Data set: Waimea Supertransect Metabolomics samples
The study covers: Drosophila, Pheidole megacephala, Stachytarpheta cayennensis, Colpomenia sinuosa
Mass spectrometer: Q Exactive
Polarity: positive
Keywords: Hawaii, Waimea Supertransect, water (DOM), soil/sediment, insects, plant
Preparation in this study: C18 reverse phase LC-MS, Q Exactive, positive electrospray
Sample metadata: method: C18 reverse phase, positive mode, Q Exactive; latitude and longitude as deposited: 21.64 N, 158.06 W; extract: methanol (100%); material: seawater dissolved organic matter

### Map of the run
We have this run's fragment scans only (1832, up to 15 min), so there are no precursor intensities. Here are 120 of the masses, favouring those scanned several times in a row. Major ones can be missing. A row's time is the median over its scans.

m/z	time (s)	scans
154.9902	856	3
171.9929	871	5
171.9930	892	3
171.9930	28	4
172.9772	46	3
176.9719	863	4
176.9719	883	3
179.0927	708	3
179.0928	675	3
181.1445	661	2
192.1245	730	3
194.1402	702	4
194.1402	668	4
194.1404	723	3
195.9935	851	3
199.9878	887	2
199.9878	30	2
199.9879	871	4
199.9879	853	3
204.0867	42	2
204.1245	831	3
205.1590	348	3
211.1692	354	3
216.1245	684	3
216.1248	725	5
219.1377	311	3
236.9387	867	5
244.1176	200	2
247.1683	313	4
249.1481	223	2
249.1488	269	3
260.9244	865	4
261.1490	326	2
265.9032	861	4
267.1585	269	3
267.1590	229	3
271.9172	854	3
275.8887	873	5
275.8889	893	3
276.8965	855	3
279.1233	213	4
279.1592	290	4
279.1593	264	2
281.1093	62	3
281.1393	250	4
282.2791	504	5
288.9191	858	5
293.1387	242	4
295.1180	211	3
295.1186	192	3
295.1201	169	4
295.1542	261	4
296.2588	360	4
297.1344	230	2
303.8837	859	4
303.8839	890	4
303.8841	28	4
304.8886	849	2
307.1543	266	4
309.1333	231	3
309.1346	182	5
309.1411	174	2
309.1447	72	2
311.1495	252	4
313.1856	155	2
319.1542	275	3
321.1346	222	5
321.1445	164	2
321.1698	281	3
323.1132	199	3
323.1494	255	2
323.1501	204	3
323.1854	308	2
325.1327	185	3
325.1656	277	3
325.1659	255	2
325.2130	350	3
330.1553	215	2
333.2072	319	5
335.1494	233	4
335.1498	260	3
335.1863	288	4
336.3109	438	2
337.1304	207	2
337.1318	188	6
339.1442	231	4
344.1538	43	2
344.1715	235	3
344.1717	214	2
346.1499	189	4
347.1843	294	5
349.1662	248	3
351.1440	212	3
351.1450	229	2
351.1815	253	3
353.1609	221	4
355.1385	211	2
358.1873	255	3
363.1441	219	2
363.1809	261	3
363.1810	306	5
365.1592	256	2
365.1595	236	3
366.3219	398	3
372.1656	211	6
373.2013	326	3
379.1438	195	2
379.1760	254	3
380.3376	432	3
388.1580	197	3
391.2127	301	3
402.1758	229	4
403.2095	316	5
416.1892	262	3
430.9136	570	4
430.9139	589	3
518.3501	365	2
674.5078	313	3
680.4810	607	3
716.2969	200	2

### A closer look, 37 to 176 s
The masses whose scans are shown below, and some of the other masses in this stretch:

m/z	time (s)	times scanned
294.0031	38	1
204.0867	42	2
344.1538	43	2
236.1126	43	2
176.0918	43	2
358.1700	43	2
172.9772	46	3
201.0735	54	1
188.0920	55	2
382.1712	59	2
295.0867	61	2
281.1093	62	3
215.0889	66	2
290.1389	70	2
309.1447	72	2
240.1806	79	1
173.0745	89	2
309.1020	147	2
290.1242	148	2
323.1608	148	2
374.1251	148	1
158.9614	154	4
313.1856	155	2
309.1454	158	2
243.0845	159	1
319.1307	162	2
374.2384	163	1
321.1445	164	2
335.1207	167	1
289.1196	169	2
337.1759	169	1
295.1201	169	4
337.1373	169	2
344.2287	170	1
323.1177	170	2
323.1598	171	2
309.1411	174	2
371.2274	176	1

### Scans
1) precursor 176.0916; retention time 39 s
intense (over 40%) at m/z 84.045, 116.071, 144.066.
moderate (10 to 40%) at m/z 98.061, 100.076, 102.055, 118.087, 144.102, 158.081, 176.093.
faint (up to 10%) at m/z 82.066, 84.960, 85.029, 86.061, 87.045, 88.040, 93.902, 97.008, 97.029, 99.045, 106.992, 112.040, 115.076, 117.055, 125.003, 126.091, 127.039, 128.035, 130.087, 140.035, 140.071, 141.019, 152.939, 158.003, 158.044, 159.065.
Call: [M+H]+ of C7H13NO4; best candidate, uncertain: dimethyl 2-aminopentanedioate, COC(=O)CCC(N)C(=O)OC. Estimated probability 0.66. Class: Carboxylic acids and derivatives.
Annotated peaks: 82.066 C5H8N+ (loss of C2H6O4) | 84.045 C4H6NO+ (loss of C3H8O3) | 85.029 C4H5O2+ (loss of C3H9NO2) | 98.061 C5H8NO+ (loss of C2H6O3) | 100.076 C5H10NO+ (loss of C2H4O3) | 102.055 C4H8NO2+ (loss of C3H6O2) | 115.076 C6H11O2+ (loss of CH3NO2) | 116.071 C5H10NO2+ (loss of C2H4O2) | 118.087 C5H12NO2+ (loss of C2H2O2) | 130.087 C6H12NO2+ (loss of CH2O2) | 144.066 C6H10NO3+ (loss of CH4O) | 158.081 C7H12NO3+ (loss of H2O) | 159.065 C7H11O4+ (loss of NH3) | 176.093 precursor
Structure candidates for C7H13NO4 [M+H]+, most likely first: dimethyl 2-aminopentanedioate, COC(=O)CCC(N)C(=O)OC (0.66) | not listed (0.34)

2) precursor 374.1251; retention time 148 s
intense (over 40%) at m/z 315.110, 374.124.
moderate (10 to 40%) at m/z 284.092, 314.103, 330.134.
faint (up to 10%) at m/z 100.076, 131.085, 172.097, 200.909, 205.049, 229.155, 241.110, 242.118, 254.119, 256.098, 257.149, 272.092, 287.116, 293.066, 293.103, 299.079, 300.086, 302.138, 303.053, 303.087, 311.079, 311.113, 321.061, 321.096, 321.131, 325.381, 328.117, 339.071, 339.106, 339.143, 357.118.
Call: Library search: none. Tentative formulas, best first: C19H20NO7+ 0.46.

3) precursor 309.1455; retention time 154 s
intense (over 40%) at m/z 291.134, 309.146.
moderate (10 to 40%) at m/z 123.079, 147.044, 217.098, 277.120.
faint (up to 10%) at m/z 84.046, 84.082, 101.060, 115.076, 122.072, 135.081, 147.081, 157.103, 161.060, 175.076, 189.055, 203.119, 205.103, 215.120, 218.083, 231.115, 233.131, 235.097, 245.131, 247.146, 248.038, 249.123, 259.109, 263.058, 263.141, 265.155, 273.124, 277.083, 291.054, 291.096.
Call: Ion C15H21N2O5+, likely [M+H]+ of C15H20N2O5; structure open. Estimated probability 0.86.
Annotated peaks: 84.082 C5H10N+ | 147.044 C9H7O2+ (loss of C6H14N2O3) | 175.076 C11H11O2+ (loss of C4H10N2O3) | 203.119 C12H15N2O+ (loss of C3H6O4) | 217.098 C12H13N2O2+ (loss of C3H8O3) | 218.083 C12H12NO3+ (loss of C3H9NO2) | 231.115 C13H15N2O2+ (loss of C2H6O3) | 233.131 C13H17N2O2+ (loss of C2H4O3) | 245.131 C14H17N2O2+ (loss of CH2O2 + H2O) | 249.123 C13H17N2O3+ (loss of C2H4O2) | 259.109 C14H15N2O3+ | 263.141 C14H19N2O3+ (loss of CH2O2) | 273.124 C15H17N2O3+ (loss of 2 H2O) | 277.120 C14H17N2O4+ (loss of CH4O) | 291.134 C15H19N2O4+ (loss of H2O) | 309.146 precursor

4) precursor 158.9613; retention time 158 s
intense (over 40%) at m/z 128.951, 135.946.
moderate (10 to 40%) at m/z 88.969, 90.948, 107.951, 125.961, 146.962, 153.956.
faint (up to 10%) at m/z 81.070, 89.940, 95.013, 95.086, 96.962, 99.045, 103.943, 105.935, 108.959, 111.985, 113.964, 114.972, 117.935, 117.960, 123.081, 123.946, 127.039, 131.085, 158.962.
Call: Reads as salt cluster ion. Estimated probability 0.80.

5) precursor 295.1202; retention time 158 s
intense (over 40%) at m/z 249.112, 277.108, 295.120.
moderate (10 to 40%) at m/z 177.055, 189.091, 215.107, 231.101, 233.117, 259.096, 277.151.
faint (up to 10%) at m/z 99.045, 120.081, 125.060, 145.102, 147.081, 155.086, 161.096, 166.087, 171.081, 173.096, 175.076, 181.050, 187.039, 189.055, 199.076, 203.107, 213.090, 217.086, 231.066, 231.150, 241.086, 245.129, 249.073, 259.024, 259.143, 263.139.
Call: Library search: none. No confident formula. By mass alone: 155.086 C12H11+, 120.081 C8H10N+.

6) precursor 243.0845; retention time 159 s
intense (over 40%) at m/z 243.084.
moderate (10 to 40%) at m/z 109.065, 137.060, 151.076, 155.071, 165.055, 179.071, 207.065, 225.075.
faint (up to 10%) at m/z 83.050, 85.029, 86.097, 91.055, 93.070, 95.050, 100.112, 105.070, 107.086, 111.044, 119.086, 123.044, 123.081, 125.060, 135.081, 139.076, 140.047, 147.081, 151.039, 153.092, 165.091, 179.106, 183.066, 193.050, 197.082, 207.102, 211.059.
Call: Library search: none. No confident formula. Precursor loses H2O to 225.075, CH4O to 211.059. By mass alone: 119.086 C9H11+, 105.070 C8H9+, 93.070 C7H9+, 91.055 C7H7+, 85.029 C4H5O2+, 83.050 C5H7O+. Commonly read as 91.055 (benzyl or tropylium), though other structures fit.

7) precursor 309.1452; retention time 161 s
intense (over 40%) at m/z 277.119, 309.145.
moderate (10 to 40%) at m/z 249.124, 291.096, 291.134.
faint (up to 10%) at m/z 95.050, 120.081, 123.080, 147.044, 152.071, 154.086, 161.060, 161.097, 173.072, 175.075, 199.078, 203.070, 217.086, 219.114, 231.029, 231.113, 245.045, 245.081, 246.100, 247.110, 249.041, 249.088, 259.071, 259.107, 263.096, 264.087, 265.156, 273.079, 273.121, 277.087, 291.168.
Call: Best ion formula, uncertain: C15H21N2O5+. Estimated probability 0.59.
Annotated peaks: 95.050 C6H7O+ | 120.081 C8H10N+ (loss of C7H11NO5) | 123.080 C8H11O+ (loss of C7H10N2O4) | 147.044 C9H7O2+ (loss of C6H14N2O3) | 152.071 C8H10NO2+ (loss of C7H11NO3) | 154.086 C8H12NO2+ (loss of C7H9NO3) | 161.060 C10H9O2+ (loss of C5H12N2O3) | 161.097 C11H13O+ (loss of C4H8N2O4) | 173.072 C10H9N2O+ (loss of C5H12O4) | 175.075 C11H11O2+ (loss of C4H10N2O3) | 217.086 C13H13O3+ (loss of C2H8N2O2) | 219.114 C12H15N2O2+ (loss of C3H6O3) | 231.113 C13H15N2O2+ (loss of C2H6O3) | 245.081 C14H13O4+ | 247.110 C13H15N2O3+ (loss of C2H6O2) | 249.088 C12H13N2O4+ (loss of C3H8O) | 249.124 C13H17N2O3+ (loss of C2H4O2) | 259.107 C14H15N2O3+ | 264.087 C13H14NO5+ (loss of C2H7N) | 265.156 C14H21N2O3+ (loss of CO2) | 277.119 C14H17N2O4+ (loss of CH4O) | 291.134 C15H19N2O4+ (loss of H2O) | 309.145 precursor

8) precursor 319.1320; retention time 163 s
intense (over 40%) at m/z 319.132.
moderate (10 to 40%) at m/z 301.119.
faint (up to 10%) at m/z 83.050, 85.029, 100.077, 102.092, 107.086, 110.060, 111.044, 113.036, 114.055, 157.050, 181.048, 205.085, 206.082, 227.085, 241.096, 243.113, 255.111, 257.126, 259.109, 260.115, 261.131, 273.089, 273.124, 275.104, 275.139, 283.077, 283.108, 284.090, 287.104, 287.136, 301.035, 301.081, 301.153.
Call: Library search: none. No confident formula. By mass alone: 114.055 C5H8NO2+, 107.086 C8H11+, 102.092 C5H12NO+, 100.077 C5H10NO+, 85.029 C4H5O2+, 83.050 C5H7O+.

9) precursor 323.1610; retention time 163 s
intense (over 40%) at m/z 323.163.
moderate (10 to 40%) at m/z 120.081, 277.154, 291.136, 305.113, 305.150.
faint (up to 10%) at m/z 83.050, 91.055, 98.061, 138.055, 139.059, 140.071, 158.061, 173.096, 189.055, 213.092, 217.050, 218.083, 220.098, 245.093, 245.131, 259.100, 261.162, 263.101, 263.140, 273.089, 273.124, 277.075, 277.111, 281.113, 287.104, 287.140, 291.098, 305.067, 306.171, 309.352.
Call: Best ion formula, uncertain: C16H23N2O5+. Another ion of the same compound would help confirm this. Estimated probability 0.84.
Annotated peaks: 83.050 C5H7O+ | 91.055 C7H7+ | 98.061 C5H8NO+ | 120.081 C8H10N+ | 138.055 C7H8NO2+ (loss of C9H15NO3) | 140.071 C7H10NO2+ (loss of C9H13NO3) | 158.061 C10H8NO+ (loss of C6H15NO4) | 173.096 C12H13O+ (loss of C4H10N2O4) | 189.055 C11H9O3+ (loss of C5H14N2O2) | 213.092 C14H13O2+ | 218.083 C12H12NO3+ (loss of C4H11NO2) | 220.098 C12H14NO3+ (loss of C4H9NO2) | 245.093 C13H13N2O3+ | 245.131 C14H17N2O2+ (loss of C2H6O3) | 261.162 C15H21N2O2+ (loss of CH2O3) | 263.140 C14H19N2O3+ (loss of C2H4O2) | 273.124 C15H17N2O3+ | 281.113 C13H17N2O5+ (loss of C3H6) | 287.140 C16H19N2O3+ (loss of 2 H2O) | 291.136 C15H19N2O4+ (loss of CH4O) | 305.150 C16H21N2O4+ (loss of H2O) | 323.163 precursor

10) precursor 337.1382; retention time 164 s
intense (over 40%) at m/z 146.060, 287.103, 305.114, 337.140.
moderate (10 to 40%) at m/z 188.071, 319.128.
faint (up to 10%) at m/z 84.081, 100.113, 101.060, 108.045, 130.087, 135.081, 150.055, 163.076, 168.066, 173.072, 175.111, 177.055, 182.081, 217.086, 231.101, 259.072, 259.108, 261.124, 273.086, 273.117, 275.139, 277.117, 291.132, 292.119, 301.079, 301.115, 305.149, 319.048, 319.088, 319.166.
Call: Ion C16H21N2O6+, likely [M+H]+ of C16H20N2O6; structure open. Estimated probability 0.78.
Annotated peaks: 84.081 C5H10N+ | 101.060 C5H9O2+ | 146.060 C9H8NO+ (loss of C7H13NO5) | 168.066 C8H10NO3+ (loss of C8H11NO3) | 173.072 C10H9N2O+ (loss of C6H12O5) | 177.055 C10H9O3+ (loss of C6H12N2O3) | 182.081 C9H12NO3+ (loss of C7H9NO3) | 188.071 C11H10NO2+ (loss of C5H11NO4) | 231.101 C14H15O3+ (loss of C2H6N2O3) | 259.072 C13H11N2O4+ | 259.108 C14H15N2O3+ (loss of C2H6O3) | 261.124 C14H17N2O3+ (loss of C2H4O3) | 275.139 C15H19N2O3+ (loss of CH2O3) | 287.103 C15H15N2O4+ | 292.119 C15H18NO5+ (loss of CH3NO) | 305.114 C15H17N2O5+ (loss of CH4O) | 337.140 precursor

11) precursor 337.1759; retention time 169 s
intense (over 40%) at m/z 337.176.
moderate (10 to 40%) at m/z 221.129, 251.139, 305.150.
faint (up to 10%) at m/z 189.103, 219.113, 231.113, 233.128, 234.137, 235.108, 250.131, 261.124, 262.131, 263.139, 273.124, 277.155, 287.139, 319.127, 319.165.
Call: Composition C17H25N2O5+; not identified further. Estimated probability 0.96.
Annotated peaks: 219.113 C12H15N2O2+ (loss of C5H10O3) | 221.129 C12H17N2O2+ (loss of C5H8O3) | 231.113 C13H15N2O2+ (loss of C4H10O3) | 233.128 C13H17N2O2+ (loss of C4H8O3) | 235.108 C12H15N2O3+ (loss of C5H10O2) | 251.139 C13H19N2O3+ (loss of C4H6O2) | 261.124 C14H17N2O3+ (loss of C3H8O2) | 262.131 C14H18N2O3+• | 263.139 C14H19N2O3+ (loss of C3H6O2) | 273.124 C15H17N2O3+ | 305.150 C16H21N2O4+ (loss of CH4O) | 337.176 precursor

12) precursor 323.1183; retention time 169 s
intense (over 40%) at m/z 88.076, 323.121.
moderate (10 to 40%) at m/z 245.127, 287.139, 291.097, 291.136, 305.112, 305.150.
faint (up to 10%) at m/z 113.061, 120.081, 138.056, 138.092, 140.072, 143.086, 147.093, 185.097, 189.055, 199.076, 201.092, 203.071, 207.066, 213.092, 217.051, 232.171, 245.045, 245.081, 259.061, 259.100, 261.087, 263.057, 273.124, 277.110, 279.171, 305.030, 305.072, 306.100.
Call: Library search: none. No confident formula. By mass alone: 143.086 C11H11+, 140.072 C7H10NO2+, 138.092 C8H12NO+, 120.081 C8H10N+, 113.061 C6H9O2+, 88.076 C4H10NO+.

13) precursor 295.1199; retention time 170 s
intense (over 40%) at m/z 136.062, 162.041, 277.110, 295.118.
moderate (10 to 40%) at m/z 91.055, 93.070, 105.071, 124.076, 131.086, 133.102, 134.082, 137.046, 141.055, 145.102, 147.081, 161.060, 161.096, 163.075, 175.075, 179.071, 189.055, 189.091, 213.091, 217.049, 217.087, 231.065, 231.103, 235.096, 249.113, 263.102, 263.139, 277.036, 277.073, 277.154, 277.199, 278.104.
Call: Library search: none. No confident formula. Precursor loses H2O to 277.110. By mass alone: 145.102 C11H13+, 133.102 C10H13+, 131.086 C10H11+, 124.076 C7H10NO+, 105.071 C8H9+, 93.070 C7H9+, 91.055 C7H7+. Commonly read as 91.055 (benzyl or tropylium), though other structures fit.

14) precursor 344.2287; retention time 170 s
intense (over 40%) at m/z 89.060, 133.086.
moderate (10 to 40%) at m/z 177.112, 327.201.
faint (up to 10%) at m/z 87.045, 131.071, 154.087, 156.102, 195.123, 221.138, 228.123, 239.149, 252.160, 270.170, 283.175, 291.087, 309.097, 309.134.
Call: Best structure, with high confidence: heptaethylene glycol, OCCOCCOCCOCCOCCOCCOCCO (C14H30O8, [M+NH4]+). Estimated probability 0.95. Class: Organooxygen compounds.
Annotated peaks: 89.060 C4H9O2+ from *CCOCCO | 133.086 C6H13O3+ from *CCOCCOCCO | 177.112 C8H17O4+ from *CCOCCOCCOCCO | 228.123 C11H18NO4+ | 327.201 C14H31O8+ (loss of NH3)
Structure candidates for C14H30O8 [M+NH4]+, most likely first: heptaethylene glycol, OCCOCCOCCOCCOCCOCCOCCO (0.95) | not listed (0.05)

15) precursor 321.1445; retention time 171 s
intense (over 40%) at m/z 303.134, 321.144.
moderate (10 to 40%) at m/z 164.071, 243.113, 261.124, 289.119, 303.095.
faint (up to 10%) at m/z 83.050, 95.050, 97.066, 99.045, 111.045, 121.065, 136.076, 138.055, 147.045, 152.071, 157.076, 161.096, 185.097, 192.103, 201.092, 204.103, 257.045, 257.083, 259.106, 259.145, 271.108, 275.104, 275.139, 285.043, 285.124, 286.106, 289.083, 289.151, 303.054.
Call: Reads as metal adduct ion. Estimated probability 0.51.

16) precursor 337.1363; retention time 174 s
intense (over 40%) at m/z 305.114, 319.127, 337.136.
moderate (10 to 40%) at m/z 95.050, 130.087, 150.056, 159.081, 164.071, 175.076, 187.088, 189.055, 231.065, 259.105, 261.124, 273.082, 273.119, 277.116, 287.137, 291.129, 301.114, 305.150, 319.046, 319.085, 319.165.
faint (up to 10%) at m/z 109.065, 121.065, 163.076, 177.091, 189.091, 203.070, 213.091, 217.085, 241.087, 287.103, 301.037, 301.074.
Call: Probably not a sample metabolite as such: calcium adduct ion, CaC11H27N3O4S+. Estimated probability 0.54.

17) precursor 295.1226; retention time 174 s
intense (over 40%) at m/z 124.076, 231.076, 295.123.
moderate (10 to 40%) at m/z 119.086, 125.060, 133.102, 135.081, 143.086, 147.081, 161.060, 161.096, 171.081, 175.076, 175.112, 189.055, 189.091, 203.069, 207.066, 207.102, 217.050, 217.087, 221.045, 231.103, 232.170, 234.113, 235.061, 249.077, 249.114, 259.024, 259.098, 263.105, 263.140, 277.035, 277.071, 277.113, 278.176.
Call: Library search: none. No confident formula. Precursor loses H2O to 277.113. By mass alone: 143.086 C11H11+, 135.081 C9H11O+, 133.102 C10H13+, 119.086 C9H11+.

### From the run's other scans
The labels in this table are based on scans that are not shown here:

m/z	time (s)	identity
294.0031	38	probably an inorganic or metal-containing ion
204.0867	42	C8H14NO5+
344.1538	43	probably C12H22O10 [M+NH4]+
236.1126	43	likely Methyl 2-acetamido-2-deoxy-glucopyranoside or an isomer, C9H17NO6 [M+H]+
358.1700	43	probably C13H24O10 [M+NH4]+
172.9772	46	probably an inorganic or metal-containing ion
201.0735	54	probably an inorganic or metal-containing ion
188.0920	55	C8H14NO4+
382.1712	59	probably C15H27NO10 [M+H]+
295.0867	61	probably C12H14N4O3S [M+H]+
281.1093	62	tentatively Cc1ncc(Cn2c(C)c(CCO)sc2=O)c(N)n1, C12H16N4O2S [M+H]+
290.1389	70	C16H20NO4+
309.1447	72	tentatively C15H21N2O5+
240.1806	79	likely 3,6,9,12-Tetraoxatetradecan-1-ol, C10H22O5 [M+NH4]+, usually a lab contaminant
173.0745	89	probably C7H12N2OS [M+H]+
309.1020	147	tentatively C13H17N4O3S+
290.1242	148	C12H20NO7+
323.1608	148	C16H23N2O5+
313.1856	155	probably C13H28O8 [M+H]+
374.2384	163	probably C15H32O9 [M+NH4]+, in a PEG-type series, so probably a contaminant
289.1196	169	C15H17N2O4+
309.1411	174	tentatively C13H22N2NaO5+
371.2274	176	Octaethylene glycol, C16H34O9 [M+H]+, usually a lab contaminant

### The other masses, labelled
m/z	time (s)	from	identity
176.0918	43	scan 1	tentatively dimethyl 2-aminopentanedioate, C7H13NO4 [M+H]+
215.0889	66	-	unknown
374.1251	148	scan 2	unknown
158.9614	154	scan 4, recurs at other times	probably a salt cluster ion (perhaps background, or a peak's tail)
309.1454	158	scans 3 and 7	probably C15H20N2O5 [M+H]+
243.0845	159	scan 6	unknown
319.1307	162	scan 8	unknown
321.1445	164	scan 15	probably a metal adduct ion
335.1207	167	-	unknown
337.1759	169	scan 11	C17H25N2O5+
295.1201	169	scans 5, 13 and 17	unknown
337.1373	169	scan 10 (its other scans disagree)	probably C16H20N2O6 [M+H]+
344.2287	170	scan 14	heptaethylene glycol, C14H30O8 [M+NH4]+, usually a lab contaminant
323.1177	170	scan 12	unknown
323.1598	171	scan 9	tentatively C16H23N2O5+